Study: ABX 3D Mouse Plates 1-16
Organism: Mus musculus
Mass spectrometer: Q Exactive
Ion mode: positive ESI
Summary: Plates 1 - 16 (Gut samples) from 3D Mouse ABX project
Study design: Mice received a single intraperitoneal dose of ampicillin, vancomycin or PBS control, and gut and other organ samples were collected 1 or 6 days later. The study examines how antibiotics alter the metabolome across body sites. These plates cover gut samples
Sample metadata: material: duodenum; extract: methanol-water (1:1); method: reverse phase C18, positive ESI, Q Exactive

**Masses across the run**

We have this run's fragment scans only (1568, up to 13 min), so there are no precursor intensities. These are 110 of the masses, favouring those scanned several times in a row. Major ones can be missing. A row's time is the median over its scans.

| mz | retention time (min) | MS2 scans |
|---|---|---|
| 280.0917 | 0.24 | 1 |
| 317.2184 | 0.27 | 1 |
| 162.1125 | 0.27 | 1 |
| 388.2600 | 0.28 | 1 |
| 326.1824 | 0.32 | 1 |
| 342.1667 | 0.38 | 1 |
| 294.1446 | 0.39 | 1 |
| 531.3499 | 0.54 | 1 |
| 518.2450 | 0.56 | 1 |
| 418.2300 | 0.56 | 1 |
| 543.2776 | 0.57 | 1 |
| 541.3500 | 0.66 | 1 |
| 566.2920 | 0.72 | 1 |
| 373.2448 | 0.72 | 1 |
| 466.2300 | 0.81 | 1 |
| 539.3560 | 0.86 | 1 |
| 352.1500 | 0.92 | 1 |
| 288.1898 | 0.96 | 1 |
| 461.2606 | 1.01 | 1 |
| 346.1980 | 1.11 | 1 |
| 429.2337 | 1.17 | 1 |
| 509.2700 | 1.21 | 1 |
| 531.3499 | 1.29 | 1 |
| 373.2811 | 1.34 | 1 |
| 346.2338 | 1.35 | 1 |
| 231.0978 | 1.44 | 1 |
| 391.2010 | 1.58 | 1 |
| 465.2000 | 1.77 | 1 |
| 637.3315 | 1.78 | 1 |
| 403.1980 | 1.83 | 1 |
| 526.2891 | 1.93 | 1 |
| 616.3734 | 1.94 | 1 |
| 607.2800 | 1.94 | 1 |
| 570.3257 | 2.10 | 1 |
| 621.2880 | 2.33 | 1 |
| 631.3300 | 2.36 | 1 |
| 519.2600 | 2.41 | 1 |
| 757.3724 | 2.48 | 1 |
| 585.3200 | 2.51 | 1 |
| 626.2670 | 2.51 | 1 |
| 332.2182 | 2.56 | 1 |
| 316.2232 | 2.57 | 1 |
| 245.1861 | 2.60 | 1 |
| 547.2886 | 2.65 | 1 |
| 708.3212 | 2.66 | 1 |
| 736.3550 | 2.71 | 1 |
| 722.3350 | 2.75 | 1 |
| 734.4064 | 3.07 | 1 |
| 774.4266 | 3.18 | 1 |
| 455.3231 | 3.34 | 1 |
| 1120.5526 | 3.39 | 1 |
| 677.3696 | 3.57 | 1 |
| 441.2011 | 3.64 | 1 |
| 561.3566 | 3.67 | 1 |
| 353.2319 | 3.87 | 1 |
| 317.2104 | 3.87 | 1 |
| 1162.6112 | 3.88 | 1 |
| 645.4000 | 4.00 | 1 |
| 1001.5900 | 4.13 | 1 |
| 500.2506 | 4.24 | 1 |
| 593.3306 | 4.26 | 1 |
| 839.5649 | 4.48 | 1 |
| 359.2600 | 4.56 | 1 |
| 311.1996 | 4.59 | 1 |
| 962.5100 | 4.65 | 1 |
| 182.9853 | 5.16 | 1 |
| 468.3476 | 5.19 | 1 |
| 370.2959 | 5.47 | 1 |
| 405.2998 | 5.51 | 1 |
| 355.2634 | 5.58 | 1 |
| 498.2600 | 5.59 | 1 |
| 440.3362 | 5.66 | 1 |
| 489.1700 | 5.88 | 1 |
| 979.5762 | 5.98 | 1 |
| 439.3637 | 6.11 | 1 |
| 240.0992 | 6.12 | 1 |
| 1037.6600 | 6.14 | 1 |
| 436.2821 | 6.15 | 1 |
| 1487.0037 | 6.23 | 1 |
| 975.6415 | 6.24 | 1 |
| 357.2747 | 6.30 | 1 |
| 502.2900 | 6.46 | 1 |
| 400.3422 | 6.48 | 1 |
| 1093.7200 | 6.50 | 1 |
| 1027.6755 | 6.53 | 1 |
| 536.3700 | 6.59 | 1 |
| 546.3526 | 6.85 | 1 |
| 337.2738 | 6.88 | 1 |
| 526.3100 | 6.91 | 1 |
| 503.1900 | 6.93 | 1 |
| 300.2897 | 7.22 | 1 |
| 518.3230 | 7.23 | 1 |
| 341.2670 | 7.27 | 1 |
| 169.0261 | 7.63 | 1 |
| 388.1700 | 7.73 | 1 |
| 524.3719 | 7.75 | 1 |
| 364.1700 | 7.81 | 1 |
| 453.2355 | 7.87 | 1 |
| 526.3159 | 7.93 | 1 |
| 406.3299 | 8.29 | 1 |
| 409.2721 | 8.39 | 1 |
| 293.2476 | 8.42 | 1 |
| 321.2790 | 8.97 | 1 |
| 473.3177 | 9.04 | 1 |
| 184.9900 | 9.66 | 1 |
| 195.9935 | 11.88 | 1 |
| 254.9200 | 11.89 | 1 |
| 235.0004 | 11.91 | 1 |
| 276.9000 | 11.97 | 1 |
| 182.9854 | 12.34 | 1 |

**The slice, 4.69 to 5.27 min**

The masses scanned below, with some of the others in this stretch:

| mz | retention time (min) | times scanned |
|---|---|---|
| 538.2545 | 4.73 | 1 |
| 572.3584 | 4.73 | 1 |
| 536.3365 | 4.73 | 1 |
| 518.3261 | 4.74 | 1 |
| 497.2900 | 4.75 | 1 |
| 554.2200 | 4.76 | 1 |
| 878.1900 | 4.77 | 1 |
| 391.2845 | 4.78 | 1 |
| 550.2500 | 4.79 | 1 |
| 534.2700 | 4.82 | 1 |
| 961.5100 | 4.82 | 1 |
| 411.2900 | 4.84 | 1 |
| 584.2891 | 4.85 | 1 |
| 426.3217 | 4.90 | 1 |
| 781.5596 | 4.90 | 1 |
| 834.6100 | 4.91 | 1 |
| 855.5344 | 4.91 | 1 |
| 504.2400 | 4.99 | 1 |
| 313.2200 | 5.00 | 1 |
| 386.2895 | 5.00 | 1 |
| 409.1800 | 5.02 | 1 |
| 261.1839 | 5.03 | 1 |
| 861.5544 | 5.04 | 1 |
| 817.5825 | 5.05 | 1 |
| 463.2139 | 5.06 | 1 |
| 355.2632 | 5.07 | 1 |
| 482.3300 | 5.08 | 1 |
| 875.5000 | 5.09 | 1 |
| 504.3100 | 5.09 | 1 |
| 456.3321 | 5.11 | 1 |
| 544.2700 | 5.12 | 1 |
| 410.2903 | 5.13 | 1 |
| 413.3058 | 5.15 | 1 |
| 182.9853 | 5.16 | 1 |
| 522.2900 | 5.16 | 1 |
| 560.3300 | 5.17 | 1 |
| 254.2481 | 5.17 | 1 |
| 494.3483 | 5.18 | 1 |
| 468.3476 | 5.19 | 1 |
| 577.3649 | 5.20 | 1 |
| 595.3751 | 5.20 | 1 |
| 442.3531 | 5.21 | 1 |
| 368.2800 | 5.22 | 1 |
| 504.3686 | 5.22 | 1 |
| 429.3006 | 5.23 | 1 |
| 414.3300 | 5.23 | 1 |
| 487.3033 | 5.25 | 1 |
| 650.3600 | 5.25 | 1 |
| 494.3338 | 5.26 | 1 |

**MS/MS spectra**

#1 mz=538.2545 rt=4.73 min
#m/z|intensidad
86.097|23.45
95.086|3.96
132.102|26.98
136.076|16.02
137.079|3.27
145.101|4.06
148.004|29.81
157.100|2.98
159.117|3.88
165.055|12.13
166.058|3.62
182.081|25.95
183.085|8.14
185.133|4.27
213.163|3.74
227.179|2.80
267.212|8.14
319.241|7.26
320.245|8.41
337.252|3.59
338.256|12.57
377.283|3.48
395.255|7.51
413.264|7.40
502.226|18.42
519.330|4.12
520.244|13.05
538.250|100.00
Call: Precursor loses H2O to 520.244. By mass alone: 159.117 C12H15+, 145.101 C11H13+, 132.102 C6H14NO2+, 95.086 C7H11+, 86.097 C5H12N+. Possible markers: 86.097 (leucine or isoleucine immonium).

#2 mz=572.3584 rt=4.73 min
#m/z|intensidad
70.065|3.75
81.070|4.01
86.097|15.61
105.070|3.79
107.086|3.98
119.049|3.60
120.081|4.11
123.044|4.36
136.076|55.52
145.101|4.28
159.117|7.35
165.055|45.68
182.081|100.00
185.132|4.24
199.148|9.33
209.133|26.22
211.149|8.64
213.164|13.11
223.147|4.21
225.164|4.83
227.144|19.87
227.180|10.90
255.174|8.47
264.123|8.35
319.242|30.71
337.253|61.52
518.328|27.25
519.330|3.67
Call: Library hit: Tyr-CA; C33H49NO7; [M+H]+; CC(CCC(=O)NC(Cc1ccc(O)cc1)C(=O)O)C1CCC2C3C(O)CC4CC(O)CCC4(C)C3CC(O)C12C. No standard was run, so an isomer is possible.
Peak formulas, by exact mass: 81.070: C6H9+; 105.070: C8H9+; 107.086: C8H11+; 119.049: C8H7O+; 123.044: C7H7O2+; 136.076: C8H10NO+ tyrosine immonium; 145.101: C11H13+; 159.117: C12H15+; 165.055: C9H9O3+ (piece *C(Cc1ccc(O)cc1)C(=O)O); 182.081: C9H12NO3+ (piece *NC(Cc1ccc(O)cc1)C(=O)O); 185.132: C14H17+; 199.148: C15H19+; 209.133: C16H17+; 211.149: C16H19+; 213.164: C16H21+; 225.164: C17H21+; 227.144: C16H19O+; 227.180: C17H23+; 255.174: C18H23O+; 264.123: C14H18NO4+ (piece *C(C)CCC(=O)NC(Cc1ccc(O)cc1)C(=O)O); 319.242: C24H31+; 337.253: C24H33O+; 518.328: C33H44NO4+ loss of 3 H2O

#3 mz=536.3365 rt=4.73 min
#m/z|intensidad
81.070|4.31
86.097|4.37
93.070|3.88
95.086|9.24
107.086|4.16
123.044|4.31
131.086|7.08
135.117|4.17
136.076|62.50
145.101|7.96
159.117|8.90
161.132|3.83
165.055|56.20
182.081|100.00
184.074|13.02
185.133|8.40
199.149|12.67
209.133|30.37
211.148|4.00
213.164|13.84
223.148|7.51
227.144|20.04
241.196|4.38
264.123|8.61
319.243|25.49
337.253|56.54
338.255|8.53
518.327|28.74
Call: Elutes with scan 2, and together they fit one molecule, C33H49NO7, as [M+H]+ there and [M+H-2H2O]+ here. [M+H-2H2O]+ of Tyr-CA (C33H49NO7); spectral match. C1C(O)C2C(CC(O)C3(C)C(C(C)CCC(=O)NC(Cc4ccc(O)cc4)C(=O)O)CCC23)C2(C)CCC(O)CC12 The isomer Tyr-aMCA (CC(CCC(=O)NC(Cc1ccc(O)cc1)C(=O)O)C1CCC2C3C(O)C(O)C4CC(O)CCC4(C)C3CCC12C) fits about as well.
Peak formulas, by exact mass: 95.086: C7H11+; 107.086: C8H11+; 123.044: C7H7O2+; 131.086: C10H11+; 136.076: C8H10NO+; 145.101: C11H13+; 159.117: C12H15+; 165.055: C9H9O3+; 182.081: C9H12NO3+; 199.149: C15H19+; 209.133: C16H17+; 213.164: C16H21+; 223.148: C17H19+; 227.144: C16H19O+; 241.196: C18H25+; 264.123: C14H18NO4+; 319.243: C24H31+; 337.253: C24H33O+ loss of C9H13NO4; 518.327: C33H44NO4+ loss of H2O

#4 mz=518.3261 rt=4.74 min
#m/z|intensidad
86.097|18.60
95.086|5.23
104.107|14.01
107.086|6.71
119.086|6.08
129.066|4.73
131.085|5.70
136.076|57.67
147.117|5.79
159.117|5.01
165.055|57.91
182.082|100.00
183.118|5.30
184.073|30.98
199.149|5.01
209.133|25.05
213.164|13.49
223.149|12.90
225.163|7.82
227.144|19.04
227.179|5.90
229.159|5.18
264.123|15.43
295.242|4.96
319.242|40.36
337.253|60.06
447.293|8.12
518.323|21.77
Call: Lipid: LPC 18:3 (C26H48NO7P, [M+H]+). The chain is known only by its carbons and double bonds.
Peak formulas, by exact mass: 86.097: C5H12N+; 95.086: C7H11+; 104.107: C5H14NO+; 107.086: C8H11+; 119.086: C9H11+; 131.085: C10H11+; 136.076: C8H10NO+; 147.117: C11H15+; 159.117: C12H15+; 165.055: C9H9O3+; 182.082: C9H12NO3+; 183.118: C14H15+; 184.073: C5H15NO4P+; 199.149: C15H19+; 209.133: C16H17+; 213.164: C16H21+; 223.149: C17H19+; 227.144: C16H19O+; 227.179: C17H23+; 229.159: C16H21O+; 264.123: C14H18NO4+; 319.242: C24H31+; 337.253: C24H33O+; 518.323: precursor

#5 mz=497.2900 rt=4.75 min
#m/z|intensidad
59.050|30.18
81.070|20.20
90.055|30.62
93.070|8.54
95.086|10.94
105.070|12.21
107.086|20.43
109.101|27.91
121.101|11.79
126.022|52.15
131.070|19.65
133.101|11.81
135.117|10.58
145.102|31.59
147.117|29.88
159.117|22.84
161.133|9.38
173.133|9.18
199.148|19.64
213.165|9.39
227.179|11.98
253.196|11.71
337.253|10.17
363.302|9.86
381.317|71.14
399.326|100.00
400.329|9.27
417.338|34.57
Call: By mass alone: 173.133 C13H17+, 161.133 C12H17+, 159.117 C12H15+, 147.117 C11H15+, 145.102 C11H13+, 135.117 C10H15+, 133.101 C10H13+, 131.070 C6H11O3+, 121.101 C9H13+, 109.101 C8H13+, 107.086 C8H11+, 105.070 C8H9+, 95.086 C7H11+, 93.070 C7H9+, 90.055 C3H8NO2+, 81.070 C6H9+, 59.050 C3H7O+.

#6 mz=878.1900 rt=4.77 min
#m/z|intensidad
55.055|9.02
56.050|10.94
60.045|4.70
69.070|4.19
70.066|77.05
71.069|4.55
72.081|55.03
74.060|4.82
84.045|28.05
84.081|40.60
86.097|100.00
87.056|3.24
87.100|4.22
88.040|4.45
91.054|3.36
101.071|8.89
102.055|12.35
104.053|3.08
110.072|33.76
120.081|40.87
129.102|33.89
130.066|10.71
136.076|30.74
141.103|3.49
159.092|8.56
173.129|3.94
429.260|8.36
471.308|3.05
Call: By mass alone: 159.092 C10H11N2+, 136.076 C8H10NO+, 130.066 C9H8N+, 120.081 C8H10N+, 110.072 C5H8N3+, 102.055 C4H8NO2+, 101.071 C4H9N2O+, 86.097 C5H12N+, 84.081 C5H10N+, 84.045 C4H6NO+, 72.081 C4H10N+, 70.066 C4H8N+, 56.050 C3H6N+, 55.055 C4H7+. Possible markers: 136.076 (tyrosine immonium), 120.081 (phenylalanine immonium), 110.072 (histidine immonium).

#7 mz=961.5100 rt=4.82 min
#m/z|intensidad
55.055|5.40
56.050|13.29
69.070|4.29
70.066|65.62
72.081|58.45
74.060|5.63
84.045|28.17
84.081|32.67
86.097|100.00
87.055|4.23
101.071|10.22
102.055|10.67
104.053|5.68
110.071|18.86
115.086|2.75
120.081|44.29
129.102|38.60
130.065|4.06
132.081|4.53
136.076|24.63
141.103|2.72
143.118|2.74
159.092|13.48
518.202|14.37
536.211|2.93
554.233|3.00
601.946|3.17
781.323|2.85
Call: Ion formula probably C43H69N12O13+. The call may need more than this one scan.
Peak formulas, by exact mass: 55.055: C4H7+; 56.050: C3H6N+; 69.070: C5H9+; 70.066: C4H8N+; 72.081: C4H10N+; 74.060: C3H8NO+; 84.045: C4H6NO+; 84.081: C5H10N+; 86.097: C5H12N+; 87.055: C3H7N2O+; 101.071: C4H9N2O+; 102.055: C4H8NO2+; 110.071: C5H8N3+; 120.081: C8H10N+; 130.065: C9H8N+; 132.081: C9H10N+; 136.076: C8H10NO+; 159.092: C10H11N2+

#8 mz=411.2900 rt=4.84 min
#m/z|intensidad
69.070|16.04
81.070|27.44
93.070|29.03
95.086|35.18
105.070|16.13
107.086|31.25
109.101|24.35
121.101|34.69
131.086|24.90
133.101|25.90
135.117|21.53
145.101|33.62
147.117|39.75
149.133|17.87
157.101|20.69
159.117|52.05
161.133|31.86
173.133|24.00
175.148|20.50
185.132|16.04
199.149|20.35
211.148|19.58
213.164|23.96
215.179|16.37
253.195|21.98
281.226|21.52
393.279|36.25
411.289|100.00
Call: The ion is C27H39O3+.
Peak formulas, by exact mass: 69.070: C5H9+; 81.070: C6H9+; 93.070: C7H9+; 95.086: C7H11+; 105.070: C8H9+; 107.086: C8H11+; 109.101: C8H13+; 121.101: C9H13+; 131.086: C10H11+; 133.101: C10H13+; 135.117: C10H15+; 145.101: C11H13+; 147.117: C11H15+; 149.133: C11H17+; 157.101: C12H13+; 159.117: C12H15+; 161.133: C12H17+; 173.133: C13H17+; 175.148: C13H19+; 185.132: C14H17+; 199.149: C15H19+; 211.148: C16H19+; 213.164: C16H21+ loss of C11H18O3; 215.179: C16H23+ loss of C11H16O3; 253.195: C19H25+ loss of C8H14O3; 281.226: C21H29+ loss of C6H10O3; 393.279: C27H37O2+ loss of H2O; 411.289: precursor

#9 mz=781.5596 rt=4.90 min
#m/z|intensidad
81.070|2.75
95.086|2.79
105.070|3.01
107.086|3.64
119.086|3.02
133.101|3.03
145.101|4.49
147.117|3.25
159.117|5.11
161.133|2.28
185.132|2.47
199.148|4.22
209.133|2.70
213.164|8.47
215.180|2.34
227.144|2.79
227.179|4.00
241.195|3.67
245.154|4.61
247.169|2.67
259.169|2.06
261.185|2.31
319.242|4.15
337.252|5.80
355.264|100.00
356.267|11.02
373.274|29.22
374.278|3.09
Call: The ion is C48H77O8+.
Peak formulas, by exact mass: 145.101: C11H13+; 159.117: C12H15+; 199.148: C15H19+; 213.164: C16H21+; 245.154: C16H21O2+; 319.242: C24H31+; 337.252: C24H33O+; 355.264: C24H35O2+; 373.274: C24H37O3+

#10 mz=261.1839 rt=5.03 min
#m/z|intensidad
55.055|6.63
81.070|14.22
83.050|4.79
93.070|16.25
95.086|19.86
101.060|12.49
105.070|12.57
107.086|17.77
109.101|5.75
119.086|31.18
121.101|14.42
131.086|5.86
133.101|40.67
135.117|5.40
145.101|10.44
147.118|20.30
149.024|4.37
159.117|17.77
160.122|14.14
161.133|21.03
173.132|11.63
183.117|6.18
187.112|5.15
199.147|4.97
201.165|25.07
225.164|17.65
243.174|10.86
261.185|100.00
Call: The ion is C17H25O2+.
Peak formulas, by exact mass: 55.055: C4H7+; 81.070: C6H9+ loss of C11H16O2; 83.050: C5H7O+ loss of C12H18O; 93.070: C7H9+ loss of C10H16O2; 95.086: C7H11+ loss of C10H14O2; 101.060: C5H9O2+ loss of C12H16; 105.070: C8H9+ loss of C9H16O2; 107.086: C8H11+ loss of C9H14O2; 109.101: C8H13+ loss of C9H12O2; 119.086: C9H11+ loss of C8H14O2; 121.101: C9H13+ loss of C8H12O2; 131.086: C10H11+ loss of C7H14O2; 133.101: C10H13+ loss of C7H12O2; 135.117: C10H15+ loss of C7H10O2; 145.101: C11H13+ loss of C6H12O2; 147.118: C11H15+ loss of C6H10O2; 159.117: C12H15+ loss of C5H10O2; 161.133: C12H17+ loss of C5H8O2; 173.132: C13H17+ loss of C4H8O2; 183.117: C14H15+; 187.112: C13H15O+ loss of C4H10O; 225.164: C17H21+ loss of 2 H2O; 243.174: C17H23O+ loss of H2O; 261.185: precursor

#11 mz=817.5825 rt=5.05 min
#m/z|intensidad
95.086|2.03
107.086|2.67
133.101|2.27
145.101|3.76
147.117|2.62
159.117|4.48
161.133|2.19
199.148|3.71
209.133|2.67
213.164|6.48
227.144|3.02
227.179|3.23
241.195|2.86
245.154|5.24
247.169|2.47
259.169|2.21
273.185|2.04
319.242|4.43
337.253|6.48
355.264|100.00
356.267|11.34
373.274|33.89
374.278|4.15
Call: The ion is C48H81O10+. Likely class: Steroids and steroid derivatives.
Peak formulas, by exact mass: 159.117: C12H15+; 213.164: C16H21+; 245.154: C16H21O2+; 319.242: C24H31+; 337.253: C24H33O+; 355.264: C24H35O2+; 373.274: C24H37O3+

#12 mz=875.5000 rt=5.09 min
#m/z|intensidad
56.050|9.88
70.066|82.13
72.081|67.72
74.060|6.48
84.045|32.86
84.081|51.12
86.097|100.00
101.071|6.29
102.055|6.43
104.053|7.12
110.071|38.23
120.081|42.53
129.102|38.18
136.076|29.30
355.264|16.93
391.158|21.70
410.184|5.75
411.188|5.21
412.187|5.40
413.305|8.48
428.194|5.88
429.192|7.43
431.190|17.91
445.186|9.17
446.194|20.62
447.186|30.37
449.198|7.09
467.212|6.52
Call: By mass alone: 136.076 C8H10NO+, 120.081 C8H10N+, 110.071 C5H8N3+, 102.055 C4H8NO2+, 101.071 C4H9N2O+, 86.097 C5H12N+, 84.081 C5H10N+, 84.045 C4H6NO+, 74.060 C3H8NO+, 72.081 C4H10N+, 70.066 C4H8N+, 56.050 C3H6N+. Possible markers: 136.076 (tyrosine immonium), 120.081 (phenylalanine immonium), 110.071 (histidine immonium).

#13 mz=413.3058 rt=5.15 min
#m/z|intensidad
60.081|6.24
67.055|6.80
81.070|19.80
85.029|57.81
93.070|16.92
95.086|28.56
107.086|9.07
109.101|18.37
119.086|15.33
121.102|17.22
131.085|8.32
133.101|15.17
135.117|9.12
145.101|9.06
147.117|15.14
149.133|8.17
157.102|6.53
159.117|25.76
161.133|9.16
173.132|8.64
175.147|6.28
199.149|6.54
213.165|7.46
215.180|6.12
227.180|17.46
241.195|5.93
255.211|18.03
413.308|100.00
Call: Ion formula probably C27H41O3+.
Peak formulas, by exact mass: 67.055: C5H7+; 81.070: C6H9+; 85.029: C4H5O2+; 93.070: C7H9+; 95.086: C7H11+; 107.086: C8H11+; 109.101: C8H13+; 119.086: C9H11+; 121.102: C9H13+; 131.085: C10H11+; 133.101: C10H13+; 135.117: C10H15+; 145.101: C11H13+; 147.117: C11H15+; 149.133: C11H17+; 157.102: C12H13+; 159.117: C12H15+; 161.133: C12H17+; 173.132: C13H17+; 199.149: C15H19+; 213.165: C16H21+; 215.180: C16H23+ loss of C11H18O3; 227.180: C17H23+ loss of C10H18O3; 241.195: C18H25+ loss of C9H16O3; 255.211: C19H27+ loss of C8H14O3; 413.308: precursor

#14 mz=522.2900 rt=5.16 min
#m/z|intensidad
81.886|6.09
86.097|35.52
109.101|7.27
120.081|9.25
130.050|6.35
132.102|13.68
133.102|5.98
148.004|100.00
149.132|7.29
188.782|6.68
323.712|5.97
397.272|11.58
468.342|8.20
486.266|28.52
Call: By mass alone: 149.132 C11H17+, 132.102 C6H14NO2+, 130.050 C5H8NO3+, 120.081 C8H10N+, 109.101 C8H13+, 86.097 C5H12N+. Possible markers: 86.097 (leucine or isoleucine immonium).

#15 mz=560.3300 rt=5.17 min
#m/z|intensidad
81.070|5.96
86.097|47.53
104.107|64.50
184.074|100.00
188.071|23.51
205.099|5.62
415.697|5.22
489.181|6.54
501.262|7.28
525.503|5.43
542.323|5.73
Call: Ion formula probably C26H52NNaO8P+. Another ion of the same compound would help confirm this.
Peak formulas, by exact mass: 81.070: C6H9+; 86.097: C5H12N+; 104.107: C5H14NO+; 188.071: C11H10NO2+; 542.323: C26H50NNaO7P+ loss of H2O

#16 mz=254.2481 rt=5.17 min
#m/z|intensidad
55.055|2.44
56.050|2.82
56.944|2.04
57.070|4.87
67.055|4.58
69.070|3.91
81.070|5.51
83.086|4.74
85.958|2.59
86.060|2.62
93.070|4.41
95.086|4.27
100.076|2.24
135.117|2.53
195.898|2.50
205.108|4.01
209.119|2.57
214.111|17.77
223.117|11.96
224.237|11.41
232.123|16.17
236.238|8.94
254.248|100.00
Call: The ion is C16H32NO+.
Peak formulas, by exact mass: 55.055: C4H7+ loss of C12H25NO; 56.050: C3H6N+ loss of C13H26O; 57.070: C4H9+ loss of C12H23NO; 67.055: C5H7+ loss of C11H25NO; 69.070: C5H9+ loss of C11H23NO; 81.070: C6H9+ loss of C10H23NO; 83.086: C6H11+ loss of C10H21NO; 86.060: C4H8NO+ loss of C12H24; 93.070: C7H9+; 95.086: C7H11+ loss of C9H21NO; 100.076: C5H10NO+ loss of C11H22; 135.117: C10H15+; 224.237: C15H30N+ loss of CH2O; 236.238: C16H30N+ loss of H2O; 254.248: precursor

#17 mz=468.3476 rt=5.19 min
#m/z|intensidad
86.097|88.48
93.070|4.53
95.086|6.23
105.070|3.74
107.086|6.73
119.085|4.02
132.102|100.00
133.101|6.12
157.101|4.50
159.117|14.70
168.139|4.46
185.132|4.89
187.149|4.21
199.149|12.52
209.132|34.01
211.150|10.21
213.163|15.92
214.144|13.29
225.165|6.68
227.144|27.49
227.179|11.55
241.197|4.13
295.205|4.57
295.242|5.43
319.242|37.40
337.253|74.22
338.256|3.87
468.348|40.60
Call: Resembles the [M+H-2H2O]+ spectrum of Ile-DCA (CCC(C)C(NC(=O)CCC(C)C1CCC2C3CCC4CC(O)CCC4(C)C3CC(O)C12C)C(=O)O, m/z 470.3629); the precursor differs by -H2. (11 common, 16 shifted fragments) That gives C30H46NO3+. Treat the relationship as a lead only.
Peak formulas, by exact mass: 86.097: C5H12N+; 93.070: C7H9+; 95.086: C7H11+; 105.070: C8H9+; 107.086: C8H11+; 119.085: C9H11+; 132.102: C6H14NO2+; 133.101: C10H13+; 157.101: C12H13+; 159.117: C12H15+; 168.139: C10H18NO+; 185.132: C14H17+; 187.149: C14H19+; 199.149: C15H19+; 209.132: C16H17+; 213.163: C16H21+; 214.144: C11H20NO3+; 225.165: C17H21+; 227.144: C16H19O+; 227.179: C17H23+; 295.205: C21H27O+ loss of C9H19NO2; 295.242: C22H31+ loss of C8H15NO3; 319.242: C24H31+ loss of C6H15NO3; 337.253: C24H33O+ loss of C6H13NO2; 468.348: precursor

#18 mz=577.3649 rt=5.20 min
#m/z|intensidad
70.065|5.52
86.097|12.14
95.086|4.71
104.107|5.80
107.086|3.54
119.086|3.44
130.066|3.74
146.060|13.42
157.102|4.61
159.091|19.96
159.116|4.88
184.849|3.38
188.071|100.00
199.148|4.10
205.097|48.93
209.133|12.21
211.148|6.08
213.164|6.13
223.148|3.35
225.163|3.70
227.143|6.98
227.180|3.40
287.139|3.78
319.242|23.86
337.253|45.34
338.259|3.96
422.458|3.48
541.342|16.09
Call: The ion is C35H49N2O5+. Likely class: Steroids and steroid derivatives.
Peak formulas, by exact mass: 70.065: C4H8N+; 86.097: C5H12N+; 95.086: C7H11+; 104.107: C5H14NO+; 146.060: C9H8NO+; 157.102: C12H13+; 159.091: C10H11N2+; 159.116: C12H15+; 188.071: C11H10NO2+; 199.148: C15H19+; 205.097: C11H13N2O2+; 209.133: C16H17+; 211.148: C16H19+; 213.164: C16H21+; 227.143: C16H19O+; 319.242: C24H31+; 337.253: C24H33O+; 541.342: C35H45N2O3+ loss of 2 H2O

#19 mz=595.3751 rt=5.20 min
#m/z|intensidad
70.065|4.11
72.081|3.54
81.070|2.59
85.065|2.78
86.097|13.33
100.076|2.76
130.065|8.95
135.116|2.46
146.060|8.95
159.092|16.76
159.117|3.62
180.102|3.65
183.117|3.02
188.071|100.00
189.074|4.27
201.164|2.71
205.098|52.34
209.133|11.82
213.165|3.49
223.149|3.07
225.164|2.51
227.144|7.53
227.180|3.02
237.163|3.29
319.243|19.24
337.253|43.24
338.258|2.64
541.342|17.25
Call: Level 3: C35H50N2O6 | [M+H]+ | Trp-CA or isomer | C1C(O)C2C(CC(O)C3(C)C(C(C)CCC(=O)NC(Cc4c[nH]c5ccccc45)C(=O)O)CCC23)C2(C)CCC(O)CC12 Could also be Trp-bMCA (CC(CCC(=O)NC(Cc1c[nH]c2ccccc12)C(=O)O)C1CCC2C3C(O)C(O)C4CC(O)CCC4(C)C3CCC12C).
Peak formulas, by exact mass: 81.070: C6H9+; 100.076: C5H10NO+; 130.065: C9H8N+; 146.060: C9H8NO+; 159.092: C10H11N2+; 159.117: C12H15+; 188.071: C11H10NO2+; 201.164: C15H21+; 205.098: C11H13N2O2+; 209.133: C16H17+; 213.165: C16H21+; 223.149: C17H19+; 225.164: C17H21+; 227.144: C16H19O+; 227.180: C17H23+; 319.243: C24H31+; 337.253: C24H33O+; 541.342: C35H45N2O3+ loss of 3 H2O

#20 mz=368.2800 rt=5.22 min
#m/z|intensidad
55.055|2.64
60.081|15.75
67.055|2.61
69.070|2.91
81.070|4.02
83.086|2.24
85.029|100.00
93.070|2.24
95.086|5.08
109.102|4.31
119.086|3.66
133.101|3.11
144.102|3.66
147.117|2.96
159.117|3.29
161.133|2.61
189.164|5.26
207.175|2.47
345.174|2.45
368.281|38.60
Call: The ion is C21H38NO4+.
Peak formulas, by exact mass: 60.081: C3H10N+; 81.070: C6H9+; 85.029: C4H5O2+; 95.086: C7H11+; 109.102: C8H13+; 189.164: C14H21+ loss of C7H17NO4; 368.281: precursor

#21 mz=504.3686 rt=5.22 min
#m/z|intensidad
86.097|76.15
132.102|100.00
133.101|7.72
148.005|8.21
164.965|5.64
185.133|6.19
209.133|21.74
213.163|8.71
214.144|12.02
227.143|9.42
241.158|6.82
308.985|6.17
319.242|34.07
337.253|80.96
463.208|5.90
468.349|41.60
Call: The ion is C30H50NO5+. Likely class: Steroids and steroid derivatives.
Peak formulas, by exact mass: 86.097: C5H12N+; 132.102: C6H14NO2+; 133.101: C10H13+; 185.133: C14H17+; 209.133: C16H17+; 214.144: C11H20NO3+; 227.143: C16H19O+; 468.349: C30H46NO3+ loss of 2 H2O

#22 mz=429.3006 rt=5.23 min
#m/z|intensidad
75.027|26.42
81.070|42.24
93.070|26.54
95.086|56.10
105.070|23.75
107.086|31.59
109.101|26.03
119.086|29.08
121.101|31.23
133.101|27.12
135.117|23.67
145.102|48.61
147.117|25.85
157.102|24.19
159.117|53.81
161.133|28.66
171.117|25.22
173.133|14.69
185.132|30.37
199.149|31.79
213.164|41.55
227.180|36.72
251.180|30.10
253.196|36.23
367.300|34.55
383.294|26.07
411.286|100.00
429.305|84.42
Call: Precursor loses CH2O2 to 383.294. By mass alone: 173.133 C13H17+, 171.117 C13H15+, 161.133 C12H17+, 159.117 C12H15+, 157.102 C12H13+, 147.117 C11H15+, 145.102 C11H13+, 135.117 C10H15+, 133.101 C10H13+, 121.101 C9H13+, 119.086 C9H11+, 109.101 C8H13+, 107.086 C8H11+, 105.070 C8H9+, 95.086 C7H11+, 93.070 C7H9+, 81.070 C6H9+.

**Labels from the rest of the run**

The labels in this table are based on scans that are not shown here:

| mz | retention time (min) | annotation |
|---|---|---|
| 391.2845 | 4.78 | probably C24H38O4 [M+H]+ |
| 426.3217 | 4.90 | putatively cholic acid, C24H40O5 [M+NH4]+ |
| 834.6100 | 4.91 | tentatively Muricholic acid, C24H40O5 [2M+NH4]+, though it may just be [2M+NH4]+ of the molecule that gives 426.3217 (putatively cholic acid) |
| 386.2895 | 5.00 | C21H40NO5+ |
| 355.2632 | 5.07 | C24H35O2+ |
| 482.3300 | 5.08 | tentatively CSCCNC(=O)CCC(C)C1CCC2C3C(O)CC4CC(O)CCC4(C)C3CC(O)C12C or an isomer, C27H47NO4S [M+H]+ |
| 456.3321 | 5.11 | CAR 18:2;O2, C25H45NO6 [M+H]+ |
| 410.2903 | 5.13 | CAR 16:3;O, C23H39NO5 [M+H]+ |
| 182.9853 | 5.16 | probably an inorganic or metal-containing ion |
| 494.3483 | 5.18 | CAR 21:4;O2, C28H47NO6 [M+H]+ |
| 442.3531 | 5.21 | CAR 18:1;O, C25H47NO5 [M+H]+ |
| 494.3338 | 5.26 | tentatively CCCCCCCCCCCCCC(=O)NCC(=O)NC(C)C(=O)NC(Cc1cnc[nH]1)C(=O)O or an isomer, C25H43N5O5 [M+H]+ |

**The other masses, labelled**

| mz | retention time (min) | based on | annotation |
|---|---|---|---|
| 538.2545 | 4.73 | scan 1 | not assigned |
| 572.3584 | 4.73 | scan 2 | putatively Tyr-CA, C33H49NO7 [M+H]+ |
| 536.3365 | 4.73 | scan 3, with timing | probably [M+H-2H2O]+ of the molecule that gives 572.3584 (putatively Tyr-CA) |
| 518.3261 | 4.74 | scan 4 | LPC 18:3, C26H48NO7P [M+H]+ |
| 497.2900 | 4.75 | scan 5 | not assigned |
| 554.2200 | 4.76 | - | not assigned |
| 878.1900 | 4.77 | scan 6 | not assigned |
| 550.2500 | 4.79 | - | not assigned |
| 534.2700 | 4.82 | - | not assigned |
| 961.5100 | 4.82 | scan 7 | tentatively C43H69N12O13+ |
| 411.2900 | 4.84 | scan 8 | C27H39O3+ |
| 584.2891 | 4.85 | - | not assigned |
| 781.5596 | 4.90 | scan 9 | C48H77O8+ |
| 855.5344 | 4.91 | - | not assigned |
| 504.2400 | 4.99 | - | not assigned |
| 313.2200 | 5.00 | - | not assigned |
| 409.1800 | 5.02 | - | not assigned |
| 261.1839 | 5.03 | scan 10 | C17H25O2+ |
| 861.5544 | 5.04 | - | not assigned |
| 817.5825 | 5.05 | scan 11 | C48H81O10+ |
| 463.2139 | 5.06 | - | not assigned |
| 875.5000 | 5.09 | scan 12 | not assigned |
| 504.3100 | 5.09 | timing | probably [M+Na]+ of the molecule that gives 482.3300 (C27H47NO4S) |
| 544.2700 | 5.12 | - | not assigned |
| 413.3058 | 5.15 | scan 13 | tentatively C27H41O3+ |
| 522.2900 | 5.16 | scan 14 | not assigned |
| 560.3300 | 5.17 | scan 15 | tentatively C26H52NNaO8P+ |
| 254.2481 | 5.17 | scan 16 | C16H32NO+ |
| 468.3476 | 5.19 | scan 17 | C30H46NO3+ |
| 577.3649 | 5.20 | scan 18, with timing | probably [M+H-H2O]+ of the molecule that gives 595.3751 (tentatively Trp-CA or an isomer) |
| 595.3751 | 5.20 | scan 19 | tentatively Trp-CA or an isomer, C35H50N2O6 [M+H]+ |
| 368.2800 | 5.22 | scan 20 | C21H38NO4+ |
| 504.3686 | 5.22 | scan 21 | C30H50NO5+ |
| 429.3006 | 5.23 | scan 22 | not assigned |
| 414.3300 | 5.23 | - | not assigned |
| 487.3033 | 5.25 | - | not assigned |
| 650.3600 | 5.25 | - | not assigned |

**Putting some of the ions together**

- At 4.73 min, 2 masses probably come from one molecule, putatively Tyr-CA (C33H49NO7): 572.3584 [M+H]+ and 536.3365 [M+H-2H2O]+.
- At 5.08 min, 2 masses probably come from one molecule, tentatively CSCCNC(=O)CCC(C)C1CCC2C3C(O)CC4CC(O)CCC4(C)C3CC(O)C12C or an isomer (C27H47NO4S): 482.3300 [M+H]+ and 504.3100 [M+Na]+.
- At 5.20 min, 2 masses probably come from one molecule, tentatively Trp-CA or an isomer (C35H50N2O6): 595.3751 [M+H]+ and 577.3649 [M+H-H2O]+.